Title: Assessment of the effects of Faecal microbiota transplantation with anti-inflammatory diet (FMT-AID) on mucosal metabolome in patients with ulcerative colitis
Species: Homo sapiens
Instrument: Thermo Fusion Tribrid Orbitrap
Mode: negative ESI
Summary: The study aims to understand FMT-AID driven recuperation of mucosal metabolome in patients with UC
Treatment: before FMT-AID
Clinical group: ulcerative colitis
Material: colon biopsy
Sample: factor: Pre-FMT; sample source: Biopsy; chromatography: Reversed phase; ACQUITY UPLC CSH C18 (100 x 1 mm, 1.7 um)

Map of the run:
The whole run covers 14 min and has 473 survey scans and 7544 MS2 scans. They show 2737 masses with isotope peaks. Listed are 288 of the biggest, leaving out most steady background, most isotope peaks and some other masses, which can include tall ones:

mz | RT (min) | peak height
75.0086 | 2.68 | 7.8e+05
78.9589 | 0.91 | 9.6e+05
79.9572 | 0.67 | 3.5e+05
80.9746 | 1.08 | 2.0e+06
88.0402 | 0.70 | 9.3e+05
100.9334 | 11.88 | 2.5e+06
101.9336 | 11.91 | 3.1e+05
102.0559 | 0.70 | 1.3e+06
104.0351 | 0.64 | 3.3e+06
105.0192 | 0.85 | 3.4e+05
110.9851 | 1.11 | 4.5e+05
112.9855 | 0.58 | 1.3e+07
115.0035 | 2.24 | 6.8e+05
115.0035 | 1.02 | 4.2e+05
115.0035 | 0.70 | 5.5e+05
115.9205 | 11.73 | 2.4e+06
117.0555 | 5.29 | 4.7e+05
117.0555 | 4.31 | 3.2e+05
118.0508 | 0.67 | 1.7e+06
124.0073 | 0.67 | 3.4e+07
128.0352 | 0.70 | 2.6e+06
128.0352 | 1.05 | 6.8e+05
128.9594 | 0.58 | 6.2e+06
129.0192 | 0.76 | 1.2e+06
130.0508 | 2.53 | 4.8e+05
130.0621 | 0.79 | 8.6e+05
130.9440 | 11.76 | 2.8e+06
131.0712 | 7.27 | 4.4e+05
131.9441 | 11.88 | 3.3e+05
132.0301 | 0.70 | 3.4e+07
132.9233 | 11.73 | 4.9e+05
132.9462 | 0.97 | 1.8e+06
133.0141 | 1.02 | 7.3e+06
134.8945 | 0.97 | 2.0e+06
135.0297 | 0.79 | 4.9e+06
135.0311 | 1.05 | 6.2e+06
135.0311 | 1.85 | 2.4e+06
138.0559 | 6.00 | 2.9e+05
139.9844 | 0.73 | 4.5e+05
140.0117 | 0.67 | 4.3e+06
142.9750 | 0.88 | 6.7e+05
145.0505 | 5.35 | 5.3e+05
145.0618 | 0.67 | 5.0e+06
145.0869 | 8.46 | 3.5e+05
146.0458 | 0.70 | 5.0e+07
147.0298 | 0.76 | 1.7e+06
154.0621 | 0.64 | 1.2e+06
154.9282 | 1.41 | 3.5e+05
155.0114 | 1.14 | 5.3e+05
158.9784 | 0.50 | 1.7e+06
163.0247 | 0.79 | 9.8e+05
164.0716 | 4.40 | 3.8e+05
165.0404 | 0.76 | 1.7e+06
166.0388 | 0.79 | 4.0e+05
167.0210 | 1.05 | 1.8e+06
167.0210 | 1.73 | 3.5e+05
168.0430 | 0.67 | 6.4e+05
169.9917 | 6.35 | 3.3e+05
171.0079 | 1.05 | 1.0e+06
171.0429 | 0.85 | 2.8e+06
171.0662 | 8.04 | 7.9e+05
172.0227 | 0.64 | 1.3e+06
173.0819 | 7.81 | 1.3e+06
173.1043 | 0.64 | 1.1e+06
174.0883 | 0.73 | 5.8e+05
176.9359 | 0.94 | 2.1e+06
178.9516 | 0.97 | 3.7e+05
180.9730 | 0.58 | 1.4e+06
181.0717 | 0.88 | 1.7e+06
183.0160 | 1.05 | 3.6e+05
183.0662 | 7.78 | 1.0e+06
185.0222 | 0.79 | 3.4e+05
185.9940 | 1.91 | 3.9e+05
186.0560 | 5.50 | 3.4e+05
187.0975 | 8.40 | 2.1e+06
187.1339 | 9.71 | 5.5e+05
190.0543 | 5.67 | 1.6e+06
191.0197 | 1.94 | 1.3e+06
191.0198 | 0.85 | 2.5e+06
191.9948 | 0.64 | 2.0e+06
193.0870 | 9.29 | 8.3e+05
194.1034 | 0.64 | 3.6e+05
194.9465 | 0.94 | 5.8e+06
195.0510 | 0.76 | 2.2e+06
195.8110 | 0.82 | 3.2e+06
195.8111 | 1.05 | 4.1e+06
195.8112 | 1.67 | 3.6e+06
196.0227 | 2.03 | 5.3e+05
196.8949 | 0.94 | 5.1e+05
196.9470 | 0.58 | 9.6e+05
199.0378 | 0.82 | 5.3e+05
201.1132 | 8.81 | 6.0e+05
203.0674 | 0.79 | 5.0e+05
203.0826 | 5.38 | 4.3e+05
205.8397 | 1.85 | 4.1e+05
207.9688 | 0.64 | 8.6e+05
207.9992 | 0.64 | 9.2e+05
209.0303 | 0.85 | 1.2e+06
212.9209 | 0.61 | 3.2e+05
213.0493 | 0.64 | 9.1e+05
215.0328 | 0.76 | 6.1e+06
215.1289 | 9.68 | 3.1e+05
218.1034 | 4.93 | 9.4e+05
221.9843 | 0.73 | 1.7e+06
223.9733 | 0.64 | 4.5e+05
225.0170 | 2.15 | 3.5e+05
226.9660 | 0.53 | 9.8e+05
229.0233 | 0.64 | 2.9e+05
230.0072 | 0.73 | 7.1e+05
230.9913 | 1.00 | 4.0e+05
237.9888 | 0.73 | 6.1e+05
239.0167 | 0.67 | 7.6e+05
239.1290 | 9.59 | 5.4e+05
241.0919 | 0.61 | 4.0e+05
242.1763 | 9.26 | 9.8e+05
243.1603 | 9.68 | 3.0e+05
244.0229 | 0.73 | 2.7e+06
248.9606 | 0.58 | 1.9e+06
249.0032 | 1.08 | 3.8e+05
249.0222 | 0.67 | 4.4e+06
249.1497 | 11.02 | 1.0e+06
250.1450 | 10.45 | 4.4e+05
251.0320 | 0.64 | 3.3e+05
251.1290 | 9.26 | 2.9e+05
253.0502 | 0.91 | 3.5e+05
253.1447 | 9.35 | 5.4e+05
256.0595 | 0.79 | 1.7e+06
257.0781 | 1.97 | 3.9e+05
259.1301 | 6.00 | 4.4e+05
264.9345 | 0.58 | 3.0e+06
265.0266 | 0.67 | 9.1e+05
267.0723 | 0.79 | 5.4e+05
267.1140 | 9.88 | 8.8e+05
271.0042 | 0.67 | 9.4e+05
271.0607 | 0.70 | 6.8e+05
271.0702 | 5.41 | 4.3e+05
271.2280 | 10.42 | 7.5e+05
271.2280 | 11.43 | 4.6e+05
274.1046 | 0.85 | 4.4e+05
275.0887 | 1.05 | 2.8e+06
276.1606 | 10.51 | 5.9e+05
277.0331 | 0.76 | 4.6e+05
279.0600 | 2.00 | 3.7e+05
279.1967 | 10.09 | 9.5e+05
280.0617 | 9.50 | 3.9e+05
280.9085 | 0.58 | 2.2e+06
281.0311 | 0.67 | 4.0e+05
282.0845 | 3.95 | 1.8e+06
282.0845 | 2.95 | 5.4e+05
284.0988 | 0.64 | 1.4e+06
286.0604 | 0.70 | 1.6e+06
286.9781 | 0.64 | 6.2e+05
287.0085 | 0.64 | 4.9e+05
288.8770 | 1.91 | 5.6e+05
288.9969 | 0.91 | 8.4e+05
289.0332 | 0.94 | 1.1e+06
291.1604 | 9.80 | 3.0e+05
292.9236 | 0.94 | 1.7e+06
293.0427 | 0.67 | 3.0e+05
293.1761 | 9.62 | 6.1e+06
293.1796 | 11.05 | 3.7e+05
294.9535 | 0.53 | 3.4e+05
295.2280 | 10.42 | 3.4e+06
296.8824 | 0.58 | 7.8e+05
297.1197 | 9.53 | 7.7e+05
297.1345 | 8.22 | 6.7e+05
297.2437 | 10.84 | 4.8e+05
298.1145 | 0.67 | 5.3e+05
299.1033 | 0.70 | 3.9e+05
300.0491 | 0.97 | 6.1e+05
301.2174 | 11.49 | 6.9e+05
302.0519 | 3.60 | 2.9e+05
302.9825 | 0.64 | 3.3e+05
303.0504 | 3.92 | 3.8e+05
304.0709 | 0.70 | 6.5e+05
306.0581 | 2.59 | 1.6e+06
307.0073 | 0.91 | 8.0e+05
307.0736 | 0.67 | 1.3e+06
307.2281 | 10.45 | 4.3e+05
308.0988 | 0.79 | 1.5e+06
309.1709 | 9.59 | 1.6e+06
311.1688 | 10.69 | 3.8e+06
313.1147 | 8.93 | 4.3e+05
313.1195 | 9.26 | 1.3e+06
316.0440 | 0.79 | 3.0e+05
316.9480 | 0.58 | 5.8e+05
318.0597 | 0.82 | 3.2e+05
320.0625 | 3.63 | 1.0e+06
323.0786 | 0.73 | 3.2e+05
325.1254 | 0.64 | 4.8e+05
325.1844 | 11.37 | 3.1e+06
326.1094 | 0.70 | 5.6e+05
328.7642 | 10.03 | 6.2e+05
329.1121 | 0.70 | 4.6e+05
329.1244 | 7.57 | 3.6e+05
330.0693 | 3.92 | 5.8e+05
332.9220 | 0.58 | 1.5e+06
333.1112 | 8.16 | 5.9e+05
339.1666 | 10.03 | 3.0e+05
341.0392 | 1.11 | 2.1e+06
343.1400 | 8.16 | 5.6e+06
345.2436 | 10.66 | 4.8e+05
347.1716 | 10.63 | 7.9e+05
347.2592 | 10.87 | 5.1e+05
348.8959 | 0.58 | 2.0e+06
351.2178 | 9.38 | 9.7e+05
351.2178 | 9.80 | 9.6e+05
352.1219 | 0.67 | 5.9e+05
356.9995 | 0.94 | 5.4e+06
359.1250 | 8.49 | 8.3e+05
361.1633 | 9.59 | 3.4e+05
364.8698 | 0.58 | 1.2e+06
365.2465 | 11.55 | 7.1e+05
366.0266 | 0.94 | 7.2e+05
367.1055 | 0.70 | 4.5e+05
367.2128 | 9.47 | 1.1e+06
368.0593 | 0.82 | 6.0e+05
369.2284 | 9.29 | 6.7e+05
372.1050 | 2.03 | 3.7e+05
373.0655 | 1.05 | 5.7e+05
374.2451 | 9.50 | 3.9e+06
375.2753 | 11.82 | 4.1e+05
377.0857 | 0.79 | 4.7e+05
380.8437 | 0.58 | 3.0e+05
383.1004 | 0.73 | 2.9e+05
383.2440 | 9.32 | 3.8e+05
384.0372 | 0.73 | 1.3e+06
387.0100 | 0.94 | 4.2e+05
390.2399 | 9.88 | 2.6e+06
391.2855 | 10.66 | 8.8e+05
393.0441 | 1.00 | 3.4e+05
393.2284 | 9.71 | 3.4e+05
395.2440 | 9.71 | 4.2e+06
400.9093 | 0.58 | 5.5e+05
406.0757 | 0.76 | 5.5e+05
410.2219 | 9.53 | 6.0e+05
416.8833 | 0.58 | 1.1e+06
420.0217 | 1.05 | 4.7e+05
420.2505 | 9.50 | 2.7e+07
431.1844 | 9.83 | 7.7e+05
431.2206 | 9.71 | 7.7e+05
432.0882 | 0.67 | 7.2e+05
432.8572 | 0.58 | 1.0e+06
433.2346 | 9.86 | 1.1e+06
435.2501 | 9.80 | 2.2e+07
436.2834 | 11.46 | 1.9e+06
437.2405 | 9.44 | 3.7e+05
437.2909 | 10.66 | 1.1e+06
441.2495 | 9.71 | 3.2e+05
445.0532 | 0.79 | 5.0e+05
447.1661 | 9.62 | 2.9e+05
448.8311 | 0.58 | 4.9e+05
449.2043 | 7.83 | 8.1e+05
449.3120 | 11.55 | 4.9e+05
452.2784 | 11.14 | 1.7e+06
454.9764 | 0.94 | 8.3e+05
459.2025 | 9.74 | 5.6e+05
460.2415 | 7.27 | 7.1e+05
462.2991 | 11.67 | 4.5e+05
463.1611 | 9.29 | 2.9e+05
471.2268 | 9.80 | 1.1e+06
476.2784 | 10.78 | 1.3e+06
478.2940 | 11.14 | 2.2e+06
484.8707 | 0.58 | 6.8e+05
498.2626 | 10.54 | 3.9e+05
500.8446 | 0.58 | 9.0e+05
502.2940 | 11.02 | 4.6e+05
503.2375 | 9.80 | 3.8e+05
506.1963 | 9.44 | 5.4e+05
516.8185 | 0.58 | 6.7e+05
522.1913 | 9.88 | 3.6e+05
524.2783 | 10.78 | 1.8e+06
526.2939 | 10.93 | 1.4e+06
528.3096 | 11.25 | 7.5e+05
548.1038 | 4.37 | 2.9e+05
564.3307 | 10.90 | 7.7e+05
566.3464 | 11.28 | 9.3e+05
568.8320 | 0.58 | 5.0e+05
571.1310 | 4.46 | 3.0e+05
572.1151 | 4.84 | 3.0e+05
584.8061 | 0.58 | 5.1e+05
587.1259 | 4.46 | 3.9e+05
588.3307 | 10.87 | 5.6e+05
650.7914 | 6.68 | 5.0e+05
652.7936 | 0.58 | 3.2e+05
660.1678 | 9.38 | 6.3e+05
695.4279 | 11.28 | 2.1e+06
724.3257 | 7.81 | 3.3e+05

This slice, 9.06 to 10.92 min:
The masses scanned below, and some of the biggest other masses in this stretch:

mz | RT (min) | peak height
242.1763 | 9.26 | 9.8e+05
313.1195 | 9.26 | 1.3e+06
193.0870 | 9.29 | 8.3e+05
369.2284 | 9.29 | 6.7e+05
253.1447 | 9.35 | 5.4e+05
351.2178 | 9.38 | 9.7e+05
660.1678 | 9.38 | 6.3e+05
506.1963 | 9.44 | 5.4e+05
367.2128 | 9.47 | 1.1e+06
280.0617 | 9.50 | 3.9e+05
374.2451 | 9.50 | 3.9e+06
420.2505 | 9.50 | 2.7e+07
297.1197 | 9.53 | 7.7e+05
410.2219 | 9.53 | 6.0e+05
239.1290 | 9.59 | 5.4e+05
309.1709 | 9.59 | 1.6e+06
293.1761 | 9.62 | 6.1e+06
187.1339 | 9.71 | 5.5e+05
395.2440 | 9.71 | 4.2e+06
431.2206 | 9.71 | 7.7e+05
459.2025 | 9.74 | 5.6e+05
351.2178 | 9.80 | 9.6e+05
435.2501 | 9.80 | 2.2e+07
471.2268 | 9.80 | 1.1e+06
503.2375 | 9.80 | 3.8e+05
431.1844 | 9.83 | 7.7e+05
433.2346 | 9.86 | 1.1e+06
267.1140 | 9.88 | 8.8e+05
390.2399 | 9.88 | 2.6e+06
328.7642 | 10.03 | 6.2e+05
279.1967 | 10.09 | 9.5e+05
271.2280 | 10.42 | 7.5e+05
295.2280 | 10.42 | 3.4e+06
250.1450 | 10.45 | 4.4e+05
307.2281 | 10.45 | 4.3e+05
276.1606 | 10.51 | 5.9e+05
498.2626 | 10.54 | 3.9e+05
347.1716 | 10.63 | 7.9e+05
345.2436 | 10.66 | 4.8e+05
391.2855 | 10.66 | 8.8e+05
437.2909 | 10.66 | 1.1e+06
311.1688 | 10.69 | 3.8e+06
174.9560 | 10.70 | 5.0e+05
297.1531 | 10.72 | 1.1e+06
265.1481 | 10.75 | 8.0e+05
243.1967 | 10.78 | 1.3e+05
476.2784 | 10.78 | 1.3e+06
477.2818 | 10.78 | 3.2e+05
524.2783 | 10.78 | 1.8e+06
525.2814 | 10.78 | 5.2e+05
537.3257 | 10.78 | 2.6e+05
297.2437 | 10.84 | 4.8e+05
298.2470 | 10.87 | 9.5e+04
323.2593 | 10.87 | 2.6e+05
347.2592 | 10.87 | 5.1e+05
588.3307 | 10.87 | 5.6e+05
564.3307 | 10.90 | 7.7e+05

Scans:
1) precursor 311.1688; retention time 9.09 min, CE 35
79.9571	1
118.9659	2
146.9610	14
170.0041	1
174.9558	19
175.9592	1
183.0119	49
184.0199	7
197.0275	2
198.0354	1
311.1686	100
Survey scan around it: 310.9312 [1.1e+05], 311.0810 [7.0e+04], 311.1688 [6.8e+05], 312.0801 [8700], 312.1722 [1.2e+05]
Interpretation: C17H27O3S-; most likely C17H28O3S as [M-H]-. No structure assigned. (p = 1.00).
Fragment ions:
183.0119 = C8H7O3S-
184.0199 = C8H8O3S-•
311.1686 = precursor
Possible structures for C17H28O3S [M-H]- (probability):
12% 4-undecan-3-ylbenzenesulfonic acid, CCCCCCCCC(CC)c1ccc(S(=O)(=O)O)cc1
11% 4-undecan-6-ylbenzenesulfonic acid, CCCCCC(CCCCC)c1ccc(S(=O)(=O)O)cc1
6% 4-undecan-2-ylbenzenesulfonic acid, CCCCCCCCCC(C)c1ccc(S(=O)(=O)O)cc1
5% C11-LAS, CCCCCCC(CCCC)c1ccc(S(=O)(=O)O)cc1
66% none of these

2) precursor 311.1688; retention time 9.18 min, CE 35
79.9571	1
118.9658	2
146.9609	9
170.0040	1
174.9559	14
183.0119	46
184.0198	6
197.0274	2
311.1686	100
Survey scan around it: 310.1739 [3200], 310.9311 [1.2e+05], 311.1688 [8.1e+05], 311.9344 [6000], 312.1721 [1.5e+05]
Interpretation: C17H27O3S-; most likely C17H28O3S as [M-H]-. No structure assigned. (p = 1.00).
Fragment ions:
183.0119 = C8H7O3S-
184.0198 = C8H8O3S-•
197.0274 = C9H9O3S-
311.1686 = precursor
Possible structures for C17H28O3S [M-H]- (probability):
12% 4-undecan-3-ylbenzenesulfonic acid, CCCCCCCCC(CC)c1ccc(S(=O)(=O)O)cc1
11% 4-undecan-6-ylbenzenesulfonic acid, CCCCCC(CCCCC)c1ccc(S(=O)(=O)O)cc1
6% 4-undecan-2-ylbenzenesulfonic acid, CCCCCCCCCC(C)c1ccc(S(=O)(=O)O)cc1
5% C11-LAS, CCCCCCC(CCCC)c1ccc(S(=O)(=O)O)cc1
66% none of these

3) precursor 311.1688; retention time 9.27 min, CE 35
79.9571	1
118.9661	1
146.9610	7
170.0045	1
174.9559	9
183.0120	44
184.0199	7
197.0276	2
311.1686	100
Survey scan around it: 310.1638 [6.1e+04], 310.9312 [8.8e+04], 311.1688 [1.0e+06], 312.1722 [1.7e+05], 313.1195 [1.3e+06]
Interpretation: C17H27O3S-; most likely C17H28O3S as [M-H]-. No structure assigned. (p = 1.00).
Fragment ions:
183.0120 = C8H7O3S-
184.0199 = C8H8O3S-•
197.0276 = C9H9O3S-
311.1686 = precursor
Possible structures for C17H28O3S [M-H]- (probability):
12% 4-undecan-3-ylbenzenesulfonic acid, CCCCCCCCC(CC)c1ccc(S(=O)(=O)O)cc1
11% 4-undecan-6-ylbenzenesulfonic acid, CCCCCC(CCCCC)c1ccc(S(=O)(=O)O)cc1
6% 4-undecan-2-ylbenzenesulfonic acid, CCCCCCCCCC(C)c1ccc(S(=O)(=O)O)cc1
5% C11-LAS, CCCCCCC(CCCC)c1ccc(S(=O)(=O)O)cc1
66% none of these

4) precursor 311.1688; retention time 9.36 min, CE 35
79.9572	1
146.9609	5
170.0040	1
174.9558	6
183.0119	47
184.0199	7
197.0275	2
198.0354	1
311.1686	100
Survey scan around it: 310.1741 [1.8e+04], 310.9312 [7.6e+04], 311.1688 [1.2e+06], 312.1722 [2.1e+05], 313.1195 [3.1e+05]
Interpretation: C17H27O3S-; most likely C17H28O3S as [M-H]-. No structure assigned. (p = 0.98).
Fragment ions:
183.0119 = C8H7O3S-
184.0199 = C8H8O3S-•
197.0275 = C9H9O3S-
311.1686 = precursor
Possible structures for C17H28O3S [M-H]- (probability):
13% 4-undecan-3-ylbenzenesulfonic acid, CCCCCCCCC(CC)c1ccc(S(=O)(=O)O)cc1
11% 4-undecan-6-ylbenzenesulfonic acid, CCCCCC(CCCCC)c1ccc(S(=O)(=O)O)cc1
7% C11-LAS, CCCCCCC(CCCC)c1ccc(S(=O)(=O)O)cc1
7% 4-undecan-2-ylbenzenesulfonic acid, CCCCCCCCCC(C)c1ccc(S(=O)(=O)O)cc1
62% none of these

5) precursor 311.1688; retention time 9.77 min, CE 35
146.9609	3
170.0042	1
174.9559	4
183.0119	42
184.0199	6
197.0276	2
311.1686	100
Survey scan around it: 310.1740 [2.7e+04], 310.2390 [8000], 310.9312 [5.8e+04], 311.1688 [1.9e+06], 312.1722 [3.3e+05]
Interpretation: C17H27O3S-; most likely C17H28O3S as [M-H]-. No structure assigned. (p = 0.99).
Fragment ions:
183.0119 = C8H7O3S-
184.0199 = C8H8O3S-•
197.0276 = C9H9O3S-
311.1686 = precursor
Possible structures for C17H28O3S [M-H]- (probability):
13% 4-undecan-3-ylbenzenesulfonic acid, CCCCCCCCC(CC)c1ccc(S(=O)(=O)O)cc1
11% 4-undecan-6-ylbenzenesulfonic acid, CCCCCC(CCCCC)c1ccc(S(=O)(=O)O)cc1
7% C11-LAS, CCCCCCC(CCCC)c1ccc(S(=O)(=O)O)cc1
7% 4-undecan-2-ylbenzenesulfonic acid, CCCCCCCCCC(C)c1ccc(S(=O)(=O)O)cc1
62% none of these

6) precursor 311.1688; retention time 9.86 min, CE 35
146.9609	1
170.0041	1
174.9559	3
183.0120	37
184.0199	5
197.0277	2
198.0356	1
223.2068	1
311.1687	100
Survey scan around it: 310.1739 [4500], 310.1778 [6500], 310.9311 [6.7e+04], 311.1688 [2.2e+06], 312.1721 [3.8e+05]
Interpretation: C17H27O3S-; most likely C17H28O3S as [M-H]-. No structure assigned. (p = 0.99).
Fragment ions:
183.0120 = C8H7O3S-
184.0199 = C8H8O3S-•
197.0277 = C9H9O3S-
311.1687 = precursor
Possible structures for C17H28O3S [M-H]- (probability):
13% 4-undecan-3-ylbenzenesulfonic acid, CCCCCCCCC(CC)c1ccc(S(=O)(=O)O)cc1
11% 4-undecan-6-ylbenzenesulfonic acid, CCCCCC(CCCCC)c1ccc(S(=O)(=O)O)cc1
7% C11-LAS, CCCCCCC(CCCC)c1ccc(S(=O)(=O)O)cc1
7% 4-undecan-2-ylbenzenesulfonic acid, CCCCCCCCCC(C)c1ccc(S(=O)(=O)O)cc1
62% none of these

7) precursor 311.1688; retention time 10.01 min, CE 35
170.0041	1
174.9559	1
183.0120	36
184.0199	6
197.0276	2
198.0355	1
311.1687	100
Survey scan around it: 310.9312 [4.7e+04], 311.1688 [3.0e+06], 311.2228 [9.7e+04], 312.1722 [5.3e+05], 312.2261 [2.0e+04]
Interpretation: Composition C17H27O3S-; not identified further. (p = 1.00).
Fragment ions:
183.0120 = C8H7O3S-
184.0199 = C8H8O3S-•
197.0276 = C9H9O3S-
311.1687 = precursor

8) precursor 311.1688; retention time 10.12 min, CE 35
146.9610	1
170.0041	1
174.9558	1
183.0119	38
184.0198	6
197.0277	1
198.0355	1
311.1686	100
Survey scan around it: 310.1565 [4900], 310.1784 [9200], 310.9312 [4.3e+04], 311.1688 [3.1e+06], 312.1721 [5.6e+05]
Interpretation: Composition C17H27O3S-; not identified further. (p = 1.00).
Fragment ions:
183.0119 = C8H7O3S-
184.0198 = C8H8O3S-•
311.1686 = precursor

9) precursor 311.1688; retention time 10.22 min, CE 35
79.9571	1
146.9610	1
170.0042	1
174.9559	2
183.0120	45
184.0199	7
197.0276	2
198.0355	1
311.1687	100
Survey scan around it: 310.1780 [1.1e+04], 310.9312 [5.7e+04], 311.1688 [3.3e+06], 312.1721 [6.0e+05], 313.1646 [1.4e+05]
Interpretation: Composition C17H27O3S-; not identified further. (p = 1.00).
Fragment ions:
183.0120 = C8H7O3S-
184.0199 = C8H8O3S-•
197.0276 = C9H9O3S-
311.1687 = precursor

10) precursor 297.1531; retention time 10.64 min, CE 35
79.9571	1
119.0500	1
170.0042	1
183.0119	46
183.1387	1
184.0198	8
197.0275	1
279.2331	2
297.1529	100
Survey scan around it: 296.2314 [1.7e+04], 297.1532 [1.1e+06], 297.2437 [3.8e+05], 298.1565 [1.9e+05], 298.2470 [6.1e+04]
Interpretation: C16H25O3S-; most likely C16H26O3S as [M-H]-. No structure assigned. (p = 1.00). Likely class: Benzene and substituted derivatives.
Fragment ions:
183.0119 = C8H7O3S-
184.0198 = C8H8O3S-•
297.1529 = precursor
Possible structures for C16H26O3S [M-H]- (probability):
19% 4-decan-3-ylbenzenesulfonic acid, CCCCCCCC(CC)c1ccc(S(=O)(=O)O)cc1
7% 4-decan-2-ylbenzenesulfonic acid, CCCCCCCCC(C)c1ccc(S(=O)(=O)O)cc1
5% 4-decylbenzenesulfonic acid, CCCCCCCCCCc1ccc(S(=O)(=O)O)cc1
4% 4-decan-5-ylbenzenesulfonic acid, CCCCCC(CCCC)c1ccc(S(=O)(=O)O)cc1
4% C10-LAS, CCCCCCC(CCC)c1ccc(S(=O)(=O)O)cc1
61% none of these

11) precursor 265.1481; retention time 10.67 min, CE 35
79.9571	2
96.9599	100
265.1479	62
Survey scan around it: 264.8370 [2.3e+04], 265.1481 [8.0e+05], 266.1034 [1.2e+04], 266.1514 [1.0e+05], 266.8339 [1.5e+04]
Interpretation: [M-H]- of C12H26O4S: Dodecyl sulfate, CCCCCCCCCCCCOS(=O)(=O)O, or an isomer much like it. (p = 0.91). Likely class: Organic sulfuric acids and derivatives.
Fragment ions:
96.9599 = HO4S-
265.1479 = precursor

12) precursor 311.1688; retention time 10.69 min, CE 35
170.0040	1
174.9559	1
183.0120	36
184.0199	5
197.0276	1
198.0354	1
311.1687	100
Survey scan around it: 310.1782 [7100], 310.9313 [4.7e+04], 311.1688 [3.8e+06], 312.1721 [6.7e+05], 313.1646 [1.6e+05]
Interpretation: C17H27O3S-; most likely C17H28O3S as [M-H]-. No structure assigned. (p = 0.99).
Fragment ions:
183.0120 = C8H7O3S-
184.0199 = C8H8O3S-•
311.1687 = precursor
Possible structures for C17H28O3S [M-H]- (probability):
13% 4-undecan-3-ylbenzenesulfonic acid, CCCCCCCCC(CC)c1ccc(S(=O)(=O)O)cc1
11% 4-undecan-6-ylbenzenesulfonic acid, CCCCCC(CCCCC)c1ccc(S(=O)(=O)O)cc1
7% C11-LAS, CCCCCCC(CCCC)c1ccc(S(=O)(=O)O)cc1
7% 4-undecan-2-ylbenzenesulfonic acid, CCCCCCCCCC(C)c1ccc(S(=O)(=O)O)cc1
62% none of these

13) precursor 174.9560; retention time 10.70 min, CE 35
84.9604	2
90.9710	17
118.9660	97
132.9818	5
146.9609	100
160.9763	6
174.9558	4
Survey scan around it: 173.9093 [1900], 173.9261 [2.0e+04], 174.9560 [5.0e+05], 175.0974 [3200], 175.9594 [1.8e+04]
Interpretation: Reads as calcium adduct ion (CaC3H3O6-). (p = 0.89)

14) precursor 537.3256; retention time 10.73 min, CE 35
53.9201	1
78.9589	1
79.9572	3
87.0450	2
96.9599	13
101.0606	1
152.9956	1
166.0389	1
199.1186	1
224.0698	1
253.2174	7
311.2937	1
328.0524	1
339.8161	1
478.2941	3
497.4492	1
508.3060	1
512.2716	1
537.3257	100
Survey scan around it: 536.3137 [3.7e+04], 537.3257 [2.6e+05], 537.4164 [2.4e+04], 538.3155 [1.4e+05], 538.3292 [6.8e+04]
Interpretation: C30H49O6S-; most likely C30H50O6S as [M-H]-. No structure assigned. A better scan would help confirm this. (p = 0.88).
Fragment ions:
87.0450 = C4H7O2-
96.9599 = HO4S-
101.0606 = C5H9O2-
253.2174 = C16H29O2-
537.3257 = precursor
Possible structures for C30H50O6S [M-H]- (probability):
12% CC(C)=CC(O)CC(C)C1CCC2(C)C3CCC4C(C)(CO)C(OS(=O)(=O)O)CCC45CC35CCC12C
88% none of these

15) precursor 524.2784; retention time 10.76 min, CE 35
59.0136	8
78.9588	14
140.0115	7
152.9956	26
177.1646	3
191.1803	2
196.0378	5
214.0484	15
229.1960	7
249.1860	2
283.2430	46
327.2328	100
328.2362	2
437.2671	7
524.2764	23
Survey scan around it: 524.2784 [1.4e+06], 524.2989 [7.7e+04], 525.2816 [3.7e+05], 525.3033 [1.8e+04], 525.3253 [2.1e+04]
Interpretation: lysophosphatidylethanolamine; LPE 22:6; C27H44NO7P; [M-H]-.
Fragment ions:
59.0136 = C2H3O2-
78.9588 = O3P-
140.0115 = C2H7NO4P-
152.9956 = C3H6O5P-
196.0378 = C5H11NO5P-
214.0484 = C5H13NO6P-
229.1960 = C17H25-
283.2430 = C21H31-
327.2328 = C22H31O2-
524.2764 = precursor

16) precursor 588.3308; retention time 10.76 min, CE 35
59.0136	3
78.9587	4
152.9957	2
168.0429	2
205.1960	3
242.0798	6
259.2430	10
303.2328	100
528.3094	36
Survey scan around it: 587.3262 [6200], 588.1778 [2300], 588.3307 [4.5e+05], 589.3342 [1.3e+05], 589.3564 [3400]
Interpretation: [M+HCOO]- of LPC 20:4, C28H50NO7P (rule-based lipid annotation).
Fragment ions:
242.0798 = C7H17NO6P-
259.2430 = C19H31-
303.2328 = C20H31O2-
528.3094 = C27H47NO7P- (C2H4O2 lost)

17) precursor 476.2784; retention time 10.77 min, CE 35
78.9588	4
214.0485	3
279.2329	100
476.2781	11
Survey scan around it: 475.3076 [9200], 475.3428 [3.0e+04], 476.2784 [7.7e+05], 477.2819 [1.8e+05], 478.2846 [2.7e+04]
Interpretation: Level 3: LPE 18:2 | C23H44NO7P | [M-H]-.
Fragment ions:
279.2329 = C18H31O2-
476.2781 = precursor

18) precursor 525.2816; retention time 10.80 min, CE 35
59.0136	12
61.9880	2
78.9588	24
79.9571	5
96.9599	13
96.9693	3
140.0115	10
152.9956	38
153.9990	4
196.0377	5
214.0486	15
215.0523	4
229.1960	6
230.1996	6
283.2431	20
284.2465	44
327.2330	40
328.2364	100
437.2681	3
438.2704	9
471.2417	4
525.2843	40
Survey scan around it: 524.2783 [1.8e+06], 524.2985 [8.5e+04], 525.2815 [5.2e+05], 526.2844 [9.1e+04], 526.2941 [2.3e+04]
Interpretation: Composition C27H43NO7P-; not identified further. The selected precursor is its M+1 isotope peak.

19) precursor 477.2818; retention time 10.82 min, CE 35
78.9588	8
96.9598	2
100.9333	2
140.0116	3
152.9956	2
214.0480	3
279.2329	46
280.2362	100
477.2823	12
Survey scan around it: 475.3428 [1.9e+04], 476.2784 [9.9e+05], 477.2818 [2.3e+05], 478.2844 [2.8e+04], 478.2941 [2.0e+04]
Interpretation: Composition C23H43NO7P-; not identified further. The selected precursor is its M+1 isotope peak.

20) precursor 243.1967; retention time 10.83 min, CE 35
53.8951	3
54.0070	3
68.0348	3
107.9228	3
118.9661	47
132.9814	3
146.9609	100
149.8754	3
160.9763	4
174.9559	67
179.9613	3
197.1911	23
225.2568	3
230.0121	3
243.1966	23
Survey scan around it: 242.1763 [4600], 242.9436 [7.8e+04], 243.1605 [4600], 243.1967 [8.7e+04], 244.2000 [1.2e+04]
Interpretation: Reads as inorganic or metal-containing ion. (p = 0.80)

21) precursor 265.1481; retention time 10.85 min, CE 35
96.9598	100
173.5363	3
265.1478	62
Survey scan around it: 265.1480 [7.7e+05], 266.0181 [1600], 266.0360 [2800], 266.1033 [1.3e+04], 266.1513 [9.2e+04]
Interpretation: [M-H]- of C12H26O4S: Dodecyl sulfate, CCCCCCCCCCCCOS(=O)(=O)O, or an isomer much like it. (p = 0.91).
Fragment ions:
96.9598 = HO4S-
265.1478 = precursor

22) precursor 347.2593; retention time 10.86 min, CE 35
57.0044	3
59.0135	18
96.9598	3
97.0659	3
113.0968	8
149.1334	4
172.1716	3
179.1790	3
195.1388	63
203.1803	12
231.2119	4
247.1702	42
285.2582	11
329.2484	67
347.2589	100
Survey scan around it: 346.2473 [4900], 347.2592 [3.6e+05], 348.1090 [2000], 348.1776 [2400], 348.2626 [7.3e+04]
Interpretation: Tentatively the lipid FA 22:4;O (C22H36O3, [M-H]-). (p = 0.52).
Fragment ions:
59.0135 = C2H3O2-
113.0968 = C7H13O-
149.1334 = C11H17-
195.1388 = C12H19O2-
203.1803 = C15H23-
231.2119 = C17H27-
247.1702 = C16H23O2-
285.2582 = C21H33- (CH2O3 lost)
329.2484 = C22H33O2- (H2O lost)
347.2589 = precursor

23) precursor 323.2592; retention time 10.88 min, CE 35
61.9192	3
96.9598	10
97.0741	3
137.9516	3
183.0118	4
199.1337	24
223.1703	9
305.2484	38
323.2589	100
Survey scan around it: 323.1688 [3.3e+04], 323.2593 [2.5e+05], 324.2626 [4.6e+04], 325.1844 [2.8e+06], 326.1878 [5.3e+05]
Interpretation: Tentatively the lipid FA 20:2;O (C20H36O3, [M-H]-). (p = 0.67).
Fragment ions:
199.1337 = C11H19O3-
223.1703 = C14H23O2-
305.2484 = C20H33O2- (H2O lost)
323.2589 = precursor

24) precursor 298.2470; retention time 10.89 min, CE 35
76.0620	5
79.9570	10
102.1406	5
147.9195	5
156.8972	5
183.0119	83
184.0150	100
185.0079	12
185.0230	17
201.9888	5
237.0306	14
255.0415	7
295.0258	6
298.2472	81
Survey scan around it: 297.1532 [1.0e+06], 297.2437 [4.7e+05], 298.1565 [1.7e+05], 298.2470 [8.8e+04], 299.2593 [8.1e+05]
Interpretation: Composition C18H33O3-; not identified further. The selected precursor is its M+1 isotope peak. The spectrum may be mixed.

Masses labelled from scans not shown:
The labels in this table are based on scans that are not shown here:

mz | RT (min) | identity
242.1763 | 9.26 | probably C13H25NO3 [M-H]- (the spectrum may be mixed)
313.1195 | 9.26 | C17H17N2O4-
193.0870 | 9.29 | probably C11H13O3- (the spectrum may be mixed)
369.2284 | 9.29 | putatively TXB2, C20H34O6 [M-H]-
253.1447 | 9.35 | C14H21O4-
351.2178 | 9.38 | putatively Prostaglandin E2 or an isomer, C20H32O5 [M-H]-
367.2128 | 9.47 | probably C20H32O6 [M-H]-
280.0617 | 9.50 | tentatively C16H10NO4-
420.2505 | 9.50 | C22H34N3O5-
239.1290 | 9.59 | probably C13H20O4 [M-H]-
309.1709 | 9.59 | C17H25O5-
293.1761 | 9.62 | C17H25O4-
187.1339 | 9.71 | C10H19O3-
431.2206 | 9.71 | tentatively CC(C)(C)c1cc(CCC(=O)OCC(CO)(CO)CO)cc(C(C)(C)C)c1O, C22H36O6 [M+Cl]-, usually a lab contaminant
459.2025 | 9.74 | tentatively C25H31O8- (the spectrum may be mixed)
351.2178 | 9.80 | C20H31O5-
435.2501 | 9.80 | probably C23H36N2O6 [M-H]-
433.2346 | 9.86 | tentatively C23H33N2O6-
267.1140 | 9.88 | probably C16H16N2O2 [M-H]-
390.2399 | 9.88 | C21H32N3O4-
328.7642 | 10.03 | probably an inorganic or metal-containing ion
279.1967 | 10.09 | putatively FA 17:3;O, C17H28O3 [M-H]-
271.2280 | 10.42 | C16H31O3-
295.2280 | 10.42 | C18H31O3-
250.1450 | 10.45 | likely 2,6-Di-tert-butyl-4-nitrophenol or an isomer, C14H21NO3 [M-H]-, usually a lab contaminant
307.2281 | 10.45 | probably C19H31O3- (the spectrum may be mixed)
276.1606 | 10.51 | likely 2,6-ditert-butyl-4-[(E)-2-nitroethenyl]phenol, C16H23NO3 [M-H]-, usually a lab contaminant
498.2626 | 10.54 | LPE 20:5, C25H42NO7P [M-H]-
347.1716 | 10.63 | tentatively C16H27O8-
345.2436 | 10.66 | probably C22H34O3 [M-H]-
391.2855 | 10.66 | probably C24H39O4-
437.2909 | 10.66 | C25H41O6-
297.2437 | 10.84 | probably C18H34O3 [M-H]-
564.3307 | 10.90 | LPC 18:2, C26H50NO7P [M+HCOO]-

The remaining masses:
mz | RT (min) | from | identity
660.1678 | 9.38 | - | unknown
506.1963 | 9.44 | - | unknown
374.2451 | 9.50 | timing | probably [M-H]- of the molecule that gives 420.2505 (C21H33N3O3)
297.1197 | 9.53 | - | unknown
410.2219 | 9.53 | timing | probably [M+Cl]- of the molecule that gives 420.2505 (C21H33N3O3)
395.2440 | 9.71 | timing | probably [M-H]- of the molecule that gives 431.2206 (C22H36O6), usually a lab contaminant
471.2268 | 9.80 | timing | probably [M+Cl]- of the molecule that gives 435.2501 (C23H36N2O6)
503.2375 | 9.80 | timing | probably [M-H+HCOONa]- of the molecule that gives 435.2501 (C23H36N2O6)
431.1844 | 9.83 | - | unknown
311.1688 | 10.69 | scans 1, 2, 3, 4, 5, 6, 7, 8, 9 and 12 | probably C17H28O3S [M-H]-
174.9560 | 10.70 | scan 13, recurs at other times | probably a calcium adduct ion (perhaps background, or a peak's tail)
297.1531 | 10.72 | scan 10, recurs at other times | probably C16H26O3S [M-H]- (perhaps background, or a peak's tail)
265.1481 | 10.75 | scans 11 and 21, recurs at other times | Dodecyl sulfate or an isomer, C12H26O4S [M-H]-, usually a lab contaminant (perhaps background, or a peak's tail)
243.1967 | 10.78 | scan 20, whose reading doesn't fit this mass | unknown
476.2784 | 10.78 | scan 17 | LPE 18:2, C23H44NO7P [M-H]-
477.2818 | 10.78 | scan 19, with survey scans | probably an isotope peak of 476.2784
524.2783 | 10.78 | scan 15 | LPE 22:6, C27H44NO7P [M-H]-
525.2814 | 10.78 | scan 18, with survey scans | probably an isotope peak of 524.2783
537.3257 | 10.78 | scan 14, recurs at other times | probably C30H50O6S [M-H]- (perhaps background, or a peak's tail)
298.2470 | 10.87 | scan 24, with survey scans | probably an isotope peak of 297.2437
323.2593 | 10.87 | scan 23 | tentatively FA 20:2;O, C20H36O3 [M-H]-
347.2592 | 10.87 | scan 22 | tentatively FA 22:4;O, C22H36O3 [M-H]-
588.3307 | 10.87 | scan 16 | LPC 20:4, C28H50NO7P [M+HCOO]-

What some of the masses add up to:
- At 9.50 min, 3 masses probably come from one molecule, C21H33N3O3: 420.2505 [M+HCOO]-, 374.2451 [M-H]- and 410.2219 [M+Cl]-.
- At 9.71 min, 2 masses probably come from one molecule, tentatively CC(C)(C)c1cc(CCC(=O)OCC(CO)(CO)CO)cc(C(C)(C)C)c1O (C22H36O6), usually a lab contaminant: 431.2206 [M+Cl]- and 395.2440 [M-H]-.
- At 9.80 min, 3 masses probably come from one molecule, C23H36N2O6: 435.2501 [M-H]-, 471.2268 [M+Cl]- and 503.2375 [M-H+HCOONa]-.